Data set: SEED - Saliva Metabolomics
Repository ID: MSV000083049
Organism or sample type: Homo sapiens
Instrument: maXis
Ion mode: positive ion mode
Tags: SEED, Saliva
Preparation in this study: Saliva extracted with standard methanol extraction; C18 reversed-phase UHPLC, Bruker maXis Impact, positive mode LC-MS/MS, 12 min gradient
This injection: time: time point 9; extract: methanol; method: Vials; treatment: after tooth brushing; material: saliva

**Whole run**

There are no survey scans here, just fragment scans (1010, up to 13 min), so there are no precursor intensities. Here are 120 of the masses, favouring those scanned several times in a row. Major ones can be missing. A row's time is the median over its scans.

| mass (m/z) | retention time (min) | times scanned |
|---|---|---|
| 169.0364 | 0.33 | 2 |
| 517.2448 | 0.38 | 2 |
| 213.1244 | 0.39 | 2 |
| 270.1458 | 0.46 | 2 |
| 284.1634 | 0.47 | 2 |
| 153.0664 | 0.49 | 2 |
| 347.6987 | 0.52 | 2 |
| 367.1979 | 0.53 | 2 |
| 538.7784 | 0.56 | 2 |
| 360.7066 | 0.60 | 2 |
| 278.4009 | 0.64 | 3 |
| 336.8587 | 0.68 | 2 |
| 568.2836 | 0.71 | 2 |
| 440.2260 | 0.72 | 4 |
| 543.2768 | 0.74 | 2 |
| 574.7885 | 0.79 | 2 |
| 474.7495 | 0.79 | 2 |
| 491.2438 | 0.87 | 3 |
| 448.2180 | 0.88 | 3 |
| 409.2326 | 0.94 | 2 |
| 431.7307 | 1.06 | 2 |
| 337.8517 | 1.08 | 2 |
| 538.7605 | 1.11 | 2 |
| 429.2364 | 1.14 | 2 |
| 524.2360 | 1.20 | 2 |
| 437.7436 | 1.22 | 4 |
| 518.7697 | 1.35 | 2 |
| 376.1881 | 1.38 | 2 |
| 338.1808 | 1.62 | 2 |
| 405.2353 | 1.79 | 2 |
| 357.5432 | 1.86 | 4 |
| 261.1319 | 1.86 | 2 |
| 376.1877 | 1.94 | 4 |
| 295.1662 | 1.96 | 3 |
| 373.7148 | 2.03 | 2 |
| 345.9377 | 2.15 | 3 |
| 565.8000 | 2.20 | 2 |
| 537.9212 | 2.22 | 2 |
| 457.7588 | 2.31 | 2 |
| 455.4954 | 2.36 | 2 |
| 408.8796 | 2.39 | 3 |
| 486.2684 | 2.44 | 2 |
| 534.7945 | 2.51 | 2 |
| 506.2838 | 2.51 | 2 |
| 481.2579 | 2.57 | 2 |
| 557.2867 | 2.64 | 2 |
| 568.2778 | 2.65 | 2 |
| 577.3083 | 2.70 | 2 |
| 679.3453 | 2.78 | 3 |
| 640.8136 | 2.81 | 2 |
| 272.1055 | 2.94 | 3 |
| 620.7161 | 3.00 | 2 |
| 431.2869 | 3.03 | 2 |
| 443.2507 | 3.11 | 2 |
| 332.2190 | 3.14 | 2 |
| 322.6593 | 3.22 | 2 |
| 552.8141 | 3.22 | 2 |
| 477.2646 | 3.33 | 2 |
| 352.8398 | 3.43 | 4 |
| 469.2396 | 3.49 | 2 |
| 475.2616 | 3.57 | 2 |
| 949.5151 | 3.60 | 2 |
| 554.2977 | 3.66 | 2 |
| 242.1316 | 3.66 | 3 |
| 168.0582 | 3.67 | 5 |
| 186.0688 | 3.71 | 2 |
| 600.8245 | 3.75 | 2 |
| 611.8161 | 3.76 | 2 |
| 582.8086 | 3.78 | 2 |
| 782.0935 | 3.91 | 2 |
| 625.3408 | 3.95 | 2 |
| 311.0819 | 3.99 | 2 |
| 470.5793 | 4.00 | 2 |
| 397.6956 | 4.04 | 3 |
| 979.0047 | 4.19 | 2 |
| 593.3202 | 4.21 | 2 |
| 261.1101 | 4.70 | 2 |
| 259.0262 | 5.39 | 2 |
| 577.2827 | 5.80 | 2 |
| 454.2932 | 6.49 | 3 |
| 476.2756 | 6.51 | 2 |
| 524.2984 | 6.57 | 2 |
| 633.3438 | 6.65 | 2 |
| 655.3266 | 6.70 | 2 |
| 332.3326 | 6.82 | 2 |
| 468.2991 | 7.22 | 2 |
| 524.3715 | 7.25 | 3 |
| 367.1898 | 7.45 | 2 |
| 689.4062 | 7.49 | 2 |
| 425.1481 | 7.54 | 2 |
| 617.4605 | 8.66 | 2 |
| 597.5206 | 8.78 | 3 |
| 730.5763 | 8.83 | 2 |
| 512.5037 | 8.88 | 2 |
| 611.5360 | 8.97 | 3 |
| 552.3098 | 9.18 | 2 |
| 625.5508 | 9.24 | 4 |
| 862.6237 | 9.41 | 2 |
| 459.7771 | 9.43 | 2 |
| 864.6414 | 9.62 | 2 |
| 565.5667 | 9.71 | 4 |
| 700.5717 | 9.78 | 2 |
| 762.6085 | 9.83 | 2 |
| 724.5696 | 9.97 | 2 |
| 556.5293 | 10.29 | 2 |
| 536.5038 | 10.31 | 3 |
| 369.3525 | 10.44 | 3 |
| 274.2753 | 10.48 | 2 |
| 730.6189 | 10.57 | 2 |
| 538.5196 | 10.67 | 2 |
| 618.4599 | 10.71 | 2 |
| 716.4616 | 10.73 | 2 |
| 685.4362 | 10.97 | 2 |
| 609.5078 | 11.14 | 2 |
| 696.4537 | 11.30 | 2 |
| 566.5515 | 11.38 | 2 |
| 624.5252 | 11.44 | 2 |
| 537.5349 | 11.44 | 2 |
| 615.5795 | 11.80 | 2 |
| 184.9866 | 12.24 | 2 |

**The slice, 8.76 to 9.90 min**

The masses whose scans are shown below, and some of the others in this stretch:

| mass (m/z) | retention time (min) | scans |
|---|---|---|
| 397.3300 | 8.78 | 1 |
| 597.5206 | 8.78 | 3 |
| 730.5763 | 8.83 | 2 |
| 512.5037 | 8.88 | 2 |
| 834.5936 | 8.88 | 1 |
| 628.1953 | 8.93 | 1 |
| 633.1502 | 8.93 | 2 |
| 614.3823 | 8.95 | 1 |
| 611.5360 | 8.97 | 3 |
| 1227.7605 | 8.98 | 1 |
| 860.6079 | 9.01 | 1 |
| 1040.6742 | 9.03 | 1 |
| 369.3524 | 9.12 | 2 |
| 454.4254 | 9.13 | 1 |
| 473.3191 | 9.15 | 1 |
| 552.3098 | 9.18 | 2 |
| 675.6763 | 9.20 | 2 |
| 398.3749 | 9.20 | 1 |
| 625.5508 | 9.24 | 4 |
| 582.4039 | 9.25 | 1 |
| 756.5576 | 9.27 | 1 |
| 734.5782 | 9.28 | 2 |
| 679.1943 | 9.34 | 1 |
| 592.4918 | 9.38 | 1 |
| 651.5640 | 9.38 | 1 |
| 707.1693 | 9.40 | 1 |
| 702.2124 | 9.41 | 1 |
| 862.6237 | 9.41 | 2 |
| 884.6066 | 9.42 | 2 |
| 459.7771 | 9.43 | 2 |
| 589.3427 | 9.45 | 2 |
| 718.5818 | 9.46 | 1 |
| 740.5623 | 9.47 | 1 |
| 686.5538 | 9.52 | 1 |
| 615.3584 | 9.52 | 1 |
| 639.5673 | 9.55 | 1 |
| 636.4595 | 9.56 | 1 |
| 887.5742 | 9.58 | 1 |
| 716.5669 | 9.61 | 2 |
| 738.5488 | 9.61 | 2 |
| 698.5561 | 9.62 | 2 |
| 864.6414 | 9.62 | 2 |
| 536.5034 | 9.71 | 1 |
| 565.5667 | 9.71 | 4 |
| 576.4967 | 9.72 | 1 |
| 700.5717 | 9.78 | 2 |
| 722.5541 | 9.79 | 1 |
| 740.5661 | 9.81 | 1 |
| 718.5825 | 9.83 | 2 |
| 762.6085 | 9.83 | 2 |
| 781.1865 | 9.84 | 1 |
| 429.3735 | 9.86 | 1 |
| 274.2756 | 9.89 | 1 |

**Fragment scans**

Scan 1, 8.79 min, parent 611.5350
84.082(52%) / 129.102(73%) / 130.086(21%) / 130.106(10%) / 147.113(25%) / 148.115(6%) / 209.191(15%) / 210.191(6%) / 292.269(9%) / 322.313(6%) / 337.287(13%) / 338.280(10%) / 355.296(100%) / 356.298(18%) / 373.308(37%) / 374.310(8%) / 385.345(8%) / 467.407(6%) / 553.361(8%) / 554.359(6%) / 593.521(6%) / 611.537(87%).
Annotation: Ion C36H71N2O5+, likely [M+H]+ of C36H70N2O5; structure open. Likely class: Carboxylic acids and derivatives.
Peak assignments:
  84.082 C5H10N+
  129.102 C6H13N2O+
  130.086 C6H12NO2+
  147.113 C6H15N2O2+
  209.191 C14H25O+
  322.313 C21H40NO+
  337.287 C20H37N2O2+
  355.296 C20H39N2O3+
  373.308 C20H41N2O4+
  385.345 C22H45N2O3+
  611.537 precursor
Ranked candidates for C36H70N2O5 [M+H]+:
  CCCCCCCCCCCCCCCC(=O)OC(CCCCCCCCCCC)CC(=O)NC(CCCCN)C(=O)O (in silico), p=17%
  CCCCCCCCCCCCCCCC(=O)NCCCCC(NC(=O)CC(O)CCCCCCCCCCC)C(=O)O (in silico), p=3%
  something else, p=80%

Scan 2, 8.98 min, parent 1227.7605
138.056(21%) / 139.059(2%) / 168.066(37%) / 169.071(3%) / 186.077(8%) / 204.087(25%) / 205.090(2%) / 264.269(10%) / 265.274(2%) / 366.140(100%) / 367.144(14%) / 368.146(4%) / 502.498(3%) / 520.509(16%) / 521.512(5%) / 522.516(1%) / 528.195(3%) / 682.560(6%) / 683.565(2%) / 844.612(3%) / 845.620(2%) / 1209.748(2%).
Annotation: [M+H]+ of C60H110N2O23; a weak lead is CCCCCCCCCCCCCC=CC(O)C(COC1OC(CO)C(OC2OC(CO)C(OC3OC(CO)C(O)C(O)C3NC(C)=O)C(OC3OC(CO)C(O)C(O)C3O)C2O)C(O)C1O)NC(=O)CCCCCCCCCCCCCCC or something close to it.
Peak assignments:
  138.056 C7H8NO2+
  168.066 C8H10NO3+
  186.077 C8H12NO4+
  204.087 C8H14NO5+
  264.269 C18H34N+
  366.140 C14H24NO10+

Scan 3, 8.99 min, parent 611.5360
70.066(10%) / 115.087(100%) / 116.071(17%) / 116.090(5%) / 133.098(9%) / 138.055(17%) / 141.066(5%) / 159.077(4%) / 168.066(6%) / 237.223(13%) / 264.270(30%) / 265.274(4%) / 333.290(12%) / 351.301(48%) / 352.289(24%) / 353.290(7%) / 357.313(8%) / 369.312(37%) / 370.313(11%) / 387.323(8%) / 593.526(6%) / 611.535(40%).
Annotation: Best ion formula, uncertain: C36H71N2O5+.
Peak assignments:
  70.066 C4H8N+
  115.087 C5H11N2O+
  116.071 C5H10NO2+
  133.098 C5H13N2O2+
  138.055 C7H8NO2+
  141.066 C6H9N2O2+
  159.077 C6H11N2O3+
  168.066 C8H10NO3+
  237.223 C16H29O+
  264.270 C18H34N+
  333.290 C21H37N2O+
  351.301 C21H39N2O2+
  352.289 C21H38NO3+
  357.313 C20H41N2O3+
  369.312 C21H41N2O3+
  387.323 C21H43N2O4+
  593.526 C36H69N2O4+ (loss of H2O)
  611.535 precursor
Ranked candidates for C36H70N2O5 [M+H]+:
  CCCCCCCCCCCCCC(CC(=O)NC(CCCN)C(=O)O)OC(=O)CCCCCCCCCCCC(C)C (in silico), p=8%
  CC(C)CCCCCCCCCCCC(=O)OC(CCCCCCCCCCC(C)C)CC(=O)NC(CCCN)C(=O)O (in silico), p=6%
  something else, p=86%

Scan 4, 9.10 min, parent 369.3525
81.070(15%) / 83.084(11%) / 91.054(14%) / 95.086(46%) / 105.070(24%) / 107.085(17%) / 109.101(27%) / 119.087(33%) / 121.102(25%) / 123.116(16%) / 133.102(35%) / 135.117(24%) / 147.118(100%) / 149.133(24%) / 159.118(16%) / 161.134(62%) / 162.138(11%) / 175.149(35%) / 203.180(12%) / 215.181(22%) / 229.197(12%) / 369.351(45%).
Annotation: Composition C27H45+; not identified further. Likely class: Steroids and steroid derivatives.
Peak assignments:
  81.070 C6H9+
  91.054 C7H7+
  95.086 C7H11+
  105.070 C8H9+
  107.085 C8H11+
  109.101 C8H13+
  119.087 C9H11+
  121.102 C9H13+
  123.116 C9H15+
  133.102 C10H13+
  135.117 C10H15+
  147.118 C11H15+
  149.133 C11H17+
  159.118 C12H15+
  161.134 C12H17+
  175.149 C13H19+
  203.180 C15H23+
  215.181 C16H23+
  229.197 C17H25+
  369.351 precursor

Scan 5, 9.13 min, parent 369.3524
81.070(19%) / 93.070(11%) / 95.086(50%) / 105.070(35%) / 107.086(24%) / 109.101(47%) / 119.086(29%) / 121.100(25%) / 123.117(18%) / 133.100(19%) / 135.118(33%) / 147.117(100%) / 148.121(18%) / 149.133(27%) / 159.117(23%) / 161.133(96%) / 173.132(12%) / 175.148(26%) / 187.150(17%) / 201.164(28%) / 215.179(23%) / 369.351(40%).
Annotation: Composition C27H45+; not identified further.
Peak assignments:
  81.070 C6H9+
  93.070 C7H9+
  95.086 C7H11+
  105.070 C8H9+
  107.086 C8H11+
  109.101 C8H13+
  119.086 C9H11+
  121.100 C9H13+
  123.117 C9H15+
  133.100 C10H13+
  135.118 C10H15+
  147.117 C11H15+
  149.133 C11H17+
  159.117 C12H15+
  161.133 C12H17+
  173.132 C13H17+
  175.148 C13H19+
  187.150 C14H19+
  201.164 C15H21+
  215.179 C16H23+
  369.351 precursor

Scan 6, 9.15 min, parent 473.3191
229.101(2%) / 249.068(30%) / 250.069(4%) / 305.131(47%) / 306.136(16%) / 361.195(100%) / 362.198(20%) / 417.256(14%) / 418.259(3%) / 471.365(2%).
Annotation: Ion C29H46O3P+, likely [M+H]+ of C29H45O3P; structure open.
Peak assignments:
  249.068 C13H14O3P+
  305.131 C17H22O3P+
  361.195 C21H30O3P+
  417.256 C25H38O3P+ (loss of C4H8)
Ranked candidates for C29H45O3P [M+H]+:
  CC(C)(C)c1ccc(OP(C)(=O)Oc2ccc(C(C)(C)C)cc2C(C)(C)C)c(C(C)(C)C)c1, p=25%
  bis(2,4-ditert-butylphenyl) methyl phosphite, COP(Oc1ccc(C(C)(C)C)cc1C(C)(C)C)Oc1ccc(C(C)(C)C)cc1C(C)(C)C, p=14%
  Cc1cc(C(C)(C)C)c(OP(O)Oc2ccc(C(C)(C)C)cc2C(C)(C)C)c(C(C)(C)C)c1, p=11%
  something else, p=50%

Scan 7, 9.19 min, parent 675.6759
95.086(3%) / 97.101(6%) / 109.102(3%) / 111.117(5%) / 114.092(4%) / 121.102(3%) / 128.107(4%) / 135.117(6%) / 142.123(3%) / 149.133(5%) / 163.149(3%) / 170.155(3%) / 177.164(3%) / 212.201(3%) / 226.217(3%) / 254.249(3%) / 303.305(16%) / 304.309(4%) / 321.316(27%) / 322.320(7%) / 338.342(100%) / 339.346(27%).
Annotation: Composition C44H87N2O2+; not identified further.
Peak assignments:
  97.101 C7H13+
  111.117 C8H15+
  114.092 C6H12NO+
  135.117 C10H15+
  149.133 C11H17+
  303.305 C22H39+
  321.316 C22H41O+
  338.342 C22H44NO+

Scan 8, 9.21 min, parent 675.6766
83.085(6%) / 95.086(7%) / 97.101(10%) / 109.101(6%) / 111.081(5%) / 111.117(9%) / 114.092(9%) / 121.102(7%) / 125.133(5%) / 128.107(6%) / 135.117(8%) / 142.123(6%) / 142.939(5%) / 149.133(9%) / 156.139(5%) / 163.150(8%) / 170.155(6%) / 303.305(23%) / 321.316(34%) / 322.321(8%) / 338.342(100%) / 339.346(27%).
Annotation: Composition C44H87N2O2+; not identified further.
Peak assignments:
  83.085 C6H11+
  95.086 C7H11+
  97.101 C7H13+
  109.101 C8H13+
  111.081 C7H11O+
  111.117 C8H15+
  114.092 C6H12NO+
  121.102 C9H13+
  125.133 C9H17+
  128.107 C7H14NO+
  135.117 C10H15+
  142.123 C8H16NO+
  149.133 C11H17+
  156.139 C9H18NO+
  163.150 C12H19+
  170.155 C10H20NO+
  303.305 C22H39+
  321.316 C22H41O+
  338.342 C22H44NO+

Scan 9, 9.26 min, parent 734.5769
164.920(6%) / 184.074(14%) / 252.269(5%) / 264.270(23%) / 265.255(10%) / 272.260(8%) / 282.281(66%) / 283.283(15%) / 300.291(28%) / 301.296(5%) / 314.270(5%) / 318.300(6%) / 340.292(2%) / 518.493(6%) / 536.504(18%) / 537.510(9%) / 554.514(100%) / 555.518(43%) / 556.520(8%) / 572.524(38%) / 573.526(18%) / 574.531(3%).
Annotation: Ion C40H80NO10+, likely [M+H]+ of C40H79NO10; structure open.
Peak assignments:
  252.269 C17H34N+
  264.270 C18H34N+
  265.255 C18H33O+
  272.260 C16H34NO2+
  282.281 C18H36NO+
  300.291 C18H38NO2+
  314.270 C18H36NO3+
  318.300 C18H40NO3+
  536.504 C34H66NO3+
  554.514 C34H68NO4+
  572.524 C34H70NO5+

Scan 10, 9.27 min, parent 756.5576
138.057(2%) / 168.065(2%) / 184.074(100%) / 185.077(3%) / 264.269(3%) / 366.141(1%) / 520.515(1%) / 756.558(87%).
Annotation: Comes out with scan 9, and the two masses fit one molecule, C40H79NO10, as [M+H]+ there and [M+Na]+ here. Going by this scan only: PC 34:3, C42H78NO8P, [M+H]+; phosphatidylcholine by its class-specific fragments.
Peak assignments:
  184.074 C5H15NO4P+
  756.558 precursor

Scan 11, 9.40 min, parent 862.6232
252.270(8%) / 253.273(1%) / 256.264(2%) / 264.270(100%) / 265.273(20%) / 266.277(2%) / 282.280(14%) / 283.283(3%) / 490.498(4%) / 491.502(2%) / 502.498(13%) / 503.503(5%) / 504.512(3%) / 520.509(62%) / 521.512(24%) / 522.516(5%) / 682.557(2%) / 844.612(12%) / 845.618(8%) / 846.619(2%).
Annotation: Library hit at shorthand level: Hex2Cer 18:1;O2/16:0 | C46H87NO13 | [M+H]+.
Peak assignments:
  252.270 C17H34N+
  256.264 C16H34NO+
  264.270 C18H34N+
  282.280 C18H36NO+
  490.498 C33H64NO+
  502.498 C34H64NO+
  504.512 C34H66NO+
  520.509 C34H66NO2+
  844.612 C46H86NO12+ (loss of H2O)

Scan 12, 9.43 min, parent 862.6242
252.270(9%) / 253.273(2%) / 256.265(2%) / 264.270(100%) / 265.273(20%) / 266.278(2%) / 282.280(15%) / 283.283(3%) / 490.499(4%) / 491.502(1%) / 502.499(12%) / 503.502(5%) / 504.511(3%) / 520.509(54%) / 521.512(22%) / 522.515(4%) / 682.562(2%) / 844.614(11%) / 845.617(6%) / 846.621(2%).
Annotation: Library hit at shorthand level: Hex2Cer 18:1;O2/16:0 | C46H87NO13 | [M+H]+.
Peak assignments:
  252.270 C17H34N+
  256.265 C16H34NO+
  264.270 C18H34N+
  282.280 C18H36NO+
  490.499 C33H64NO+
  502.499 C34H64NO+
  504.511 C34H66NO+
  520.509 C34H66NO2+
  682.562 C40H76NO7+
  844.614 C46H86NO12+ (loss of H2O)

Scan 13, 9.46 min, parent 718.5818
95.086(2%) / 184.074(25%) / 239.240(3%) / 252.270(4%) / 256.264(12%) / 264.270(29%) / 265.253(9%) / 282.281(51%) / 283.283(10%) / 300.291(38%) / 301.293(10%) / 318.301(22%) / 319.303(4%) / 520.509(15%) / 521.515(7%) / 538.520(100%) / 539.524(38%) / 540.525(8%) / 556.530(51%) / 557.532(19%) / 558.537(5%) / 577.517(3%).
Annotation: Ion C40H80NO9+, likely [M+H]+ of C40H79NO9; structure open.
Peak assignments:
  252.270 C17H34N+
  256.264 C16H34NO+
  264.270 C18H34N+
  265.253 C18H33O+
  282.281 C18H36NO+
  300.291 C18H38NO2+
  318.301 C18H40NO3+
  520.509 C34H66NO2+
  538.520 C34H68NO3+
  556.530 C34H70NO4+

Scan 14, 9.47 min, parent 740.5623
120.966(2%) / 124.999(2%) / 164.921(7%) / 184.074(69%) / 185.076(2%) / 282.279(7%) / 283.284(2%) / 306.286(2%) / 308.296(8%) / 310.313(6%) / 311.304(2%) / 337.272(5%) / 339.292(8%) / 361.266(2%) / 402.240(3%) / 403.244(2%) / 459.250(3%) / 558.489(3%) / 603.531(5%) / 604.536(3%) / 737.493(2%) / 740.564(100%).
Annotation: Appears at about the same time as scan 13, and the two masses fit one molecule, C40H79NO9, as [M+H]+ there and [M+Na]+ here. From this scan alone: Lipid: PC O-34:4 (C42H78NO7P, [M+H]+). Sum composition; the individual chains are not resolved.
Peak assignments:
  184.074 C5H15NO4P+
  282.279 C18H36NO+
  308.296 C20H38NO+
  310.313 C20H40NO+
  337.272 C21H37O3+
  339.292 C21H39O3+
  604.536 C38H70NO4+
  740.564 precursor

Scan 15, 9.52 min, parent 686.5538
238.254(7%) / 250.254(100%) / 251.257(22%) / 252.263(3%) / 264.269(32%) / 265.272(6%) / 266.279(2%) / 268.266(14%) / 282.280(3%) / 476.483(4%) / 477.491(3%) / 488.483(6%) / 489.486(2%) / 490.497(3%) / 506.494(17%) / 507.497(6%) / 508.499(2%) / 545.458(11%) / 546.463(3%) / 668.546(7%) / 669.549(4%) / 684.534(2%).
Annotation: hexosylceramide; HexCer 33:1;O2; C39H75NO8; [M+H]+. Sum composition; the individual chains are not resolved.
Peak assignments:
  238.254 C16H32N+
  250.254 C17H32N+
  264.269 C18H34N+
  268.266 C17H34NO+
  476.483 C32H62NO+
  488.483 C33H62NO+
  506.494 C33H64NO2+
  668.546 C39H74NO7+ (loss of H2O)

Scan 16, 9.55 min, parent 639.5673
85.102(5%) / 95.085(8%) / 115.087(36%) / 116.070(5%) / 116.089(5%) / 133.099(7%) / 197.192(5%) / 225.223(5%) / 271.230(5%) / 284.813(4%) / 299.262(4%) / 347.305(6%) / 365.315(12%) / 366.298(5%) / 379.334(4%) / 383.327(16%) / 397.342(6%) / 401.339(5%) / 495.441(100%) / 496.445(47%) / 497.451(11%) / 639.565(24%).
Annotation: Ion C38H75N2O5+, likely [M+H]+ of C38H74N2O5; structure open.
Peak assignments:
  85.102 C6H13+
  95.085 C7H11+
  115.087 C5H11N2O+
  116.070 C5H10NO2+
  133.099 C5H13N2O2+
  197.192 C13H25O+
  225.223 C15H29O+
  347.305 C22H39N2O+
  365.315 C22H41N2O2+
  366.298 C22H40NO3+
  379.334 C23H43N2O2+
  383.327 C22H43N2O3+
  397.342 C23H45N2O3+
  401.339 C22H45N2O4+
  495.441 C31H59O4+
Ranked candidates for C38H74N2O5 [M+H]+:
  CCCCCCCCCCCCCCCC(=O)OC(CCCCCCCCCCCCCC)CC(=O)NC(CCCN)C(=O)O, p=18%
  something else, p=82%

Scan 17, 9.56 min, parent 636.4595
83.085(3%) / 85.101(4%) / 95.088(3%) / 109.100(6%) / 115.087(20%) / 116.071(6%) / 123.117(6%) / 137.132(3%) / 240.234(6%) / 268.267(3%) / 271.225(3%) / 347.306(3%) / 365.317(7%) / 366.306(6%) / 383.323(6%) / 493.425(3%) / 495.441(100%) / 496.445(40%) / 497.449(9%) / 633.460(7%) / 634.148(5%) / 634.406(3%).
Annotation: Lipid: PE 28:0 (C33H66NO8P, [M+H]+).
Peak assignments:
  85.101 C6H13+
  109.100 C8H13+
  116.071 C5H10NO2+
  123.117 C9H15+
  240.234 C15H30NO+
  365.317 C20H46O3P+
  495.441 C31H59O4+

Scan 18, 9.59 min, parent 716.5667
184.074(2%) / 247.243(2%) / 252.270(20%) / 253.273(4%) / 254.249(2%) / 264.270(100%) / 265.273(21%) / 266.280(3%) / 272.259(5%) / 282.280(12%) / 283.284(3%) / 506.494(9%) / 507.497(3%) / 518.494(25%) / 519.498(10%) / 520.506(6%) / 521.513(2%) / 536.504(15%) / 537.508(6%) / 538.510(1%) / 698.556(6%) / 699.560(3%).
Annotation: HexCer 34:1;O3, C40H77NO9, [M+H]+ (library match). Only the total of carbons and double bonds is known.
Peak assignments:
  247.243 C18H31+
  252.270 C17H34N+
  264.270 C18H34N+
  272.259 C16H34NO2+
  282.280 C18H36NO+
  506.494 C33H64NO2+
  520.506 C34H66NO2+
  536.504 C34H66NO3+
  698.556 C40H76NO8+ (loss of H2O)

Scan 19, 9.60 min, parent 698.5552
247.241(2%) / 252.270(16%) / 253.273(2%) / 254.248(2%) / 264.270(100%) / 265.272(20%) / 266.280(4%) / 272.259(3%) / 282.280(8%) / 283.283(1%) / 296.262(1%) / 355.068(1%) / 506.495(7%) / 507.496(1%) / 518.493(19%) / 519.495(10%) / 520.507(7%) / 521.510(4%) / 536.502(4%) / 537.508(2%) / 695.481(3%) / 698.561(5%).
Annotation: Comes out with scan 18, and the two masses fit one molecule, C40H77NO9, as [M+H]+ there and [M+H-H2O]+ here. Without that clue: Level 3: HexCer 18:1;O2/16:1 | C40H75NO8 | [M+H]+.
Peak assignments:
  252.270 C17H34N+
  264.270 C18H34N+
  282.280 C18H36NO+
  506.495 C33H64NO2+
  518.493 C34H64NO2+
  519.495 C38H63+
  520.507 C34H66NO2+
  536.502 C34H66NO3+
  698.561 precursor

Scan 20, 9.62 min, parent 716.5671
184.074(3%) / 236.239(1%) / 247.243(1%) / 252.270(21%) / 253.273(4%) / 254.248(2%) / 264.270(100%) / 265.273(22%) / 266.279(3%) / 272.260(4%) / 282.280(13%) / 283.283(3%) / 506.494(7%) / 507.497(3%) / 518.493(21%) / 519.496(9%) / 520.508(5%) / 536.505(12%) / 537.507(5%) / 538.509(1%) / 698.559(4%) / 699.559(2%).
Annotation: Ion C40H78NO9+, likely [M+H]+ of C40H77NO9; structure open. Likely class: Sphingolipids.
Peak assignments:
  252.270 C17H34N+
  264.270 C18H34N+
  272.260 C16H34NO2+
  282.280 C18H36NO+
  506.494 C33H64NO2+
  518.493 C34H64NO2+
  520.508 C34H66NO2+
  536.505 C34H66NO3+
  698.559 C40H76NO8+ (loss of H2O)

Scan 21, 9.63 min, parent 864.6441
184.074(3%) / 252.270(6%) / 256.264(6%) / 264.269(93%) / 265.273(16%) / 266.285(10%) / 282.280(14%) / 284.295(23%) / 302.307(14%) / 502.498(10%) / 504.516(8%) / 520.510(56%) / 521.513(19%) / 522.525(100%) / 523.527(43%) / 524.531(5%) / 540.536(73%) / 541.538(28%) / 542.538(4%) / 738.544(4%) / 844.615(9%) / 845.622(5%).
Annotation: Ion C46H90NO13+, likely [M+H]+ of C46H89NO13; structure open.
Peak assignments:
  252.270 C17H34N+
  256.264 C16H34NO+
  264.269 C18H34N+
  266.285 C18H36N+
  282.280 C18H36NO+
  284.295 C18H38NO+
  302.307 C18H40NO2+
  502.498 C34H64NO+
  504.516 C34H66NO+
  520.510 C34H66NO2+
  522.525 C34H68NO2+
  540.536 C34H70NO3+
  738.544 C38H76NO12+

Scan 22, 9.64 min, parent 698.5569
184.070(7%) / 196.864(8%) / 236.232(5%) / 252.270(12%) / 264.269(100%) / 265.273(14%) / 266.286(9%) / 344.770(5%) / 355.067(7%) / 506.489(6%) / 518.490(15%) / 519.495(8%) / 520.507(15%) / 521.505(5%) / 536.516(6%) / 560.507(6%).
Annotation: Comes out with scan 18, and the two masses fit one molecule, C40H77NO9, as [M+H]+ there and [M+H-H2O]+ here. Going by this scan only: The fragments point to hexosylceramide: HexCer 18:1;O2/16:1, C40H75NO8, [M+H]+. Double-bond positions are not determined.
Peak assignments:
  252.270 C17H34N+
  264.269 C18H34N+
  266.286 C18H36N+
  519.495 C38H63+
  520.507 C34H66NO2+
  560.507 C36H66NO3+

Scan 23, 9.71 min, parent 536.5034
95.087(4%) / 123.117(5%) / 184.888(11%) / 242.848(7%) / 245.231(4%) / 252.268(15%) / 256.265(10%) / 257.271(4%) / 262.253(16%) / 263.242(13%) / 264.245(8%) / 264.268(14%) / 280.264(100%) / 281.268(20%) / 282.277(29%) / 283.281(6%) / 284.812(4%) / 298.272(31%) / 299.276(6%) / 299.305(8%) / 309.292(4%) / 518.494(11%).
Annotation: Ion C34H66NO3+, likely [M+H]+ of C34H65NO3; structure open.
Peak assignments:
  95.087 C7H11+
  123.117 C9H15+
  252.268 C17H34N+
  256.265 C16H34NO+
  262.253 C18H32N+
  264.268 C18H34N+
  280.264 C18H34NO+
  518.494 C34H64NO2+ (loss of H2O)

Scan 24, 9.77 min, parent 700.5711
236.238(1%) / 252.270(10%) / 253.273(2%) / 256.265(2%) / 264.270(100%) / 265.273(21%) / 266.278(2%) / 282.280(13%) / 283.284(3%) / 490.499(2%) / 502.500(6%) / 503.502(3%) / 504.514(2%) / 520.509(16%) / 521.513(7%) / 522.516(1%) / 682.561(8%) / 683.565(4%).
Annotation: Lipid: HexCer 18:1;O2/16:0 (C40H77NO8, [M+H]+). Double-bond positions are not determined.
Peak assignments:
  252.270 C17H34N+
  264.270 C18H34N+
  282.280 C18H36NO+
  502.500 C34H64NO+
  520.509 C34H66NO2+
  682.561 C40H76NO7+ (loss of H2O)

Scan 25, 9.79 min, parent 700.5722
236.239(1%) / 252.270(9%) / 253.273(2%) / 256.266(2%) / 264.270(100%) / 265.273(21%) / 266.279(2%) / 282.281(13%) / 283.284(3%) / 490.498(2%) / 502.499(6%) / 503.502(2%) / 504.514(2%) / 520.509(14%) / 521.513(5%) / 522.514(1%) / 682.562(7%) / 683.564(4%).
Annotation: The fragments point to hexosylceramide: HexCer 18:1;O2/16:0, C40H77NO8, [M+H]+. Double-bond positions are not determined.
Peak assignments:
  252.270 C17H34N+
  264.270 C18H34N+
  282.281 C18H36NO+
  502.499 C34H64NO+
  520.509 C34H66NO2+
  682.562 C40H76NO7+ (loss of H2O)

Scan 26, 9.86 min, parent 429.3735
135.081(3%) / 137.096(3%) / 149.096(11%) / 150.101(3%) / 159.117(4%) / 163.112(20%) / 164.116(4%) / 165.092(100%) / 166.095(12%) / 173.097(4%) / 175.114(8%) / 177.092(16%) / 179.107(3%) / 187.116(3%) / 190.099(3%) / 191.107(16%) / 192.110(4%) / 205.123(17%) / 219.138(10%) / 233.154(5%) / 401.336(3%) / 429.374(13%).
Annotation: Composition C29H49O2+; not identified further.
Peak assignments:
  149.096 C10H13O+
  163.112 C11H15O+
  165.092 C10H13O2+
  173.097 C12H13O+
  175.114 C12H15O+
  177.092 C11H13O2+
  191.107 C12H15O2+
  205.123 C13H17O2+
  219.138 C14H19O2+
  233.154 C15H21O2+
  429.374 precursor
Ranked candidates:
  Cc1c(C)c2c(c(C)c1O)C=CC(C)(CCCC(C)CCCC(C)CCCC(C)C)O2 as [M+H]+, p=12%
  Tocopherylquinone, CC1=C(C)C(=O)C(CCC(C)(O)CCCC(C)CCCC(C)CCCC(C)C)=C(C)C1=O as [M+H-H2O]+, p=9%
  Cc1c(C)c2c(c(C)c1O)CCC(C)(CCCC(C)CCCC(C)CCCC(C)(C)O)O2 as [M+H-H2O]+, p=4%
  13-hydroxy-alpha-tocopherol, Cc1c(C)c2c(c(C)c1O)CCC(C)(CCCC(C)CCCC(C)CCCC(C)CO)O2 as [M+H-H2O]+, p=3%
  something else, p=72%

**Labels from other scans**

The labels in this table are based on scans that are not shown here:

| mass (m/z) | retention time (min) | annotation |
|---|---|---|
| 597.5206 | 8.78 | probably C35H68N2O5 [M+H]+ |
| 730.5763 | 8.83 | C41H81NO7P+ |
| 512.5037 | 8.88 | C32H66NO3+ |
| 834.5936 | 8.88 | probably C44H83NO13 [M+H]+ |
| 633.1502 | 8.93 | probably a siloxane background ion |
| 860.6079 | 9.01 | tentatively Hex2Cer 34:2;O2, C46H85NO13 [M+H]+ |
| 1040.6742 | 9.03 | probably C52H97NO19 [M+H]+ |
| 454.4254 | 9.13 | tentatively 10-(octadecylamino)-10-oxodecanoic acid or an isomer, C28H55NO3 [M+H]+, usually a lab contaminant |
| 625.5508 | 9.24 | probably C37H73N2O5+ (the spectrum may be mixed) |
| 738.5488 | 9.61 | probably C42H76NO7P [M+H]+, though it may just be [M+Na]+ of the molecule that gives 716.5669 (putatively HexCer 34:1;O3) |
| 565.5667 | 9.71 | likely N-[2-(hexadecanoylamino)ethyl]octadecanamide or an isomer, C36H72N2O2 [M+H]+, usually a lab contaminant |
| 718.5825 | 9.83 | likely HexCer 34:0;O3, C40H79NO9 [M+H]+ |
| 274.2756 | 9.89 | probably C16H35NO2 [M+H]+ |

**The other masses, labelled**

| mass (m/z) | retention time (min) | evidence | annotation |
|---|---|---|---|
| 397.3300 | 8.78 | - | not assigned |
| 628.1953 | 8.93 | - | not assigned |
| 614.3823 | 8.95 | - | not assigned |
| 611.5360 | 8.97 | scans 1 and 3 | probably C36H70N2O5 [M+H]+ |
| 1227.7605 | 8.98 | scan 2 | tentatively CCCCCCCCCCCCCC=CC(O)C(COC1OC(CO)C(OC2OC(CO)C(OC3OC(CO)C(O)C(O)C3NC(C)=O)C(OC3OC(CO)C(O)C(O)C3O)C2O)C(O)C1O)NC(=O)CCCCCCCCCCCCCCC or an isomer, C60H110N2O23 [M+H]+ |
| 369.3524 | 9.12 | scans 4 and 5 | C27H45+ |
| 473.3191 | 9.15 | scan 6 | probably C29H45O3P [M+H]+ |
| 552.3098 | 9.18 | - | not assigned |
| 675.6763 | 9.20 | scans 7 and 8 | C44H87N2O2+ |
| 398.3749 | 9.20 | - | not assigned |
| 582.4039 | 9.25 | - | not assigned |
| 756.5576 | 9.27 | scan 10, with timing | PC 34:3, C42H78NO8P [M+H]+, though it may just be [M+Na]+ of the molecule that gives 734.5782 (C40H79NO10) |
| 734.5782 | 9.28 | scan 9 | probably C40H79NO10 [M+H]+ |
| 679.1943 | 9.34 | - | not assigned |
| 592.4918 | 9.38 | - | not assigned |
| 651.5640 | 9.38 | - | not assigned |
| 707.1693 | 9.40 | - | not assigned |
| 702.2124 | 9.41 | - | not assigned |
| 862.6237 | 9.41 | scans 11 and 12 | putatively Hex2Cer 18:1;O2/16:0, C46H87NO13 [M+H]+ |
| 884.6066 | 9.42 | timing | probably [M+Na]+ of the molecule that gives 862.6237 (putatively Hex2Cer 18:1;O2/16:0) |
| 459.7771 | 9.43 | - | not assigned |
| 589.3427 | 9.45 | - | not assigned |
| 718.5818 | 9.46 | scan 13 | probably C40H79NO9 [M+H]+ |
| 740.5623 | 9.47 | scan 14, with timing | PC O-34:4, C42H78NO7P [M+H]+, though it may just be [M+Na]+ of the molecule that gives 718.5818 (C40H79NO9) |
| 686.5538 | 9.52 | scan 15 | HexCer 33:1;O2, C39H75NO8 [M+H]+ |
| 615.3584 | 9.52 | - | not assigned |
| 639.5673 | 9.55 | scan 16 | probably C38H74N2O5 [M+H]+ |
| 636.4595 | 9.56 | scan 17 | PE 28:0, C33H66NO8P [M+H]+ |
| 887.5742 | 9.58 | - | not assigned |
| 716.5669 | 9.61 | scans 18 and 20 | putatively HexCer 34:1;O3, C40H77NO9 [M+H]+ |
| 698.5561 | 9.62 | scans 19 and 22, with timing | HexCer 18:1;O2/16:1, C40H75NO8 [M+H]+, though it may just be [M+H-H2O]+ of the molecule that gives 716.5669 (putatively HexCer 34:1;O3) |
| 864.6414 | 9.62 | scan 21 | probably C46H89NO13 [M+H]+ |
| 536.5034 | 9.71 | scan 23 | probably C34H65NO3 [M+H]+ |
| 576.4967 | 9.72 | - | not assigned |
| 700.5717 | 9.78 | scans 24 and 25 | HexCer 18:1;O2/16:0, C40H77NO8 [M+H]+ |
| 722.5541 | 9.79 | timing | probably [M+Na]+ of the molecule that gives 700.5717 (HexCer 18:1;O2/16:0) |
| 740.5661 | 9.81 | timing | probably [M+Na]+ of the molecule that gives 718.5825 (likely HexCer 34:0;O3) |
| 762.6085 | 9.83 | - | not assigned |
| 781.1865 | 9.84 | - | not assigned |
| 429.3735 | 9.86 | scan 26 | C29H49O2+ |

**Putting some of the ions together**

- At 9.41 min, 2 masses probably come from one molecule, putatively Hex2Cer 18:1;O2/16:0 (C46H87NO13): 862.6237 [M+H]+ and 884.6066 [M+Na]+.
- At 9.78 min, 2 masses probably come from one molecule, HexCer 18:1;O2/16:0 (C40H77NO8): 700.5717 [M+H]+ and 722.5541 [M+Na]+.
- At 9.83 min, 2 masses probably come from one molecule, likely HexCer 34:0;O3 (C40H79NO9): 718.5825 [M+H]+ and 740.5661 [M+Na]+.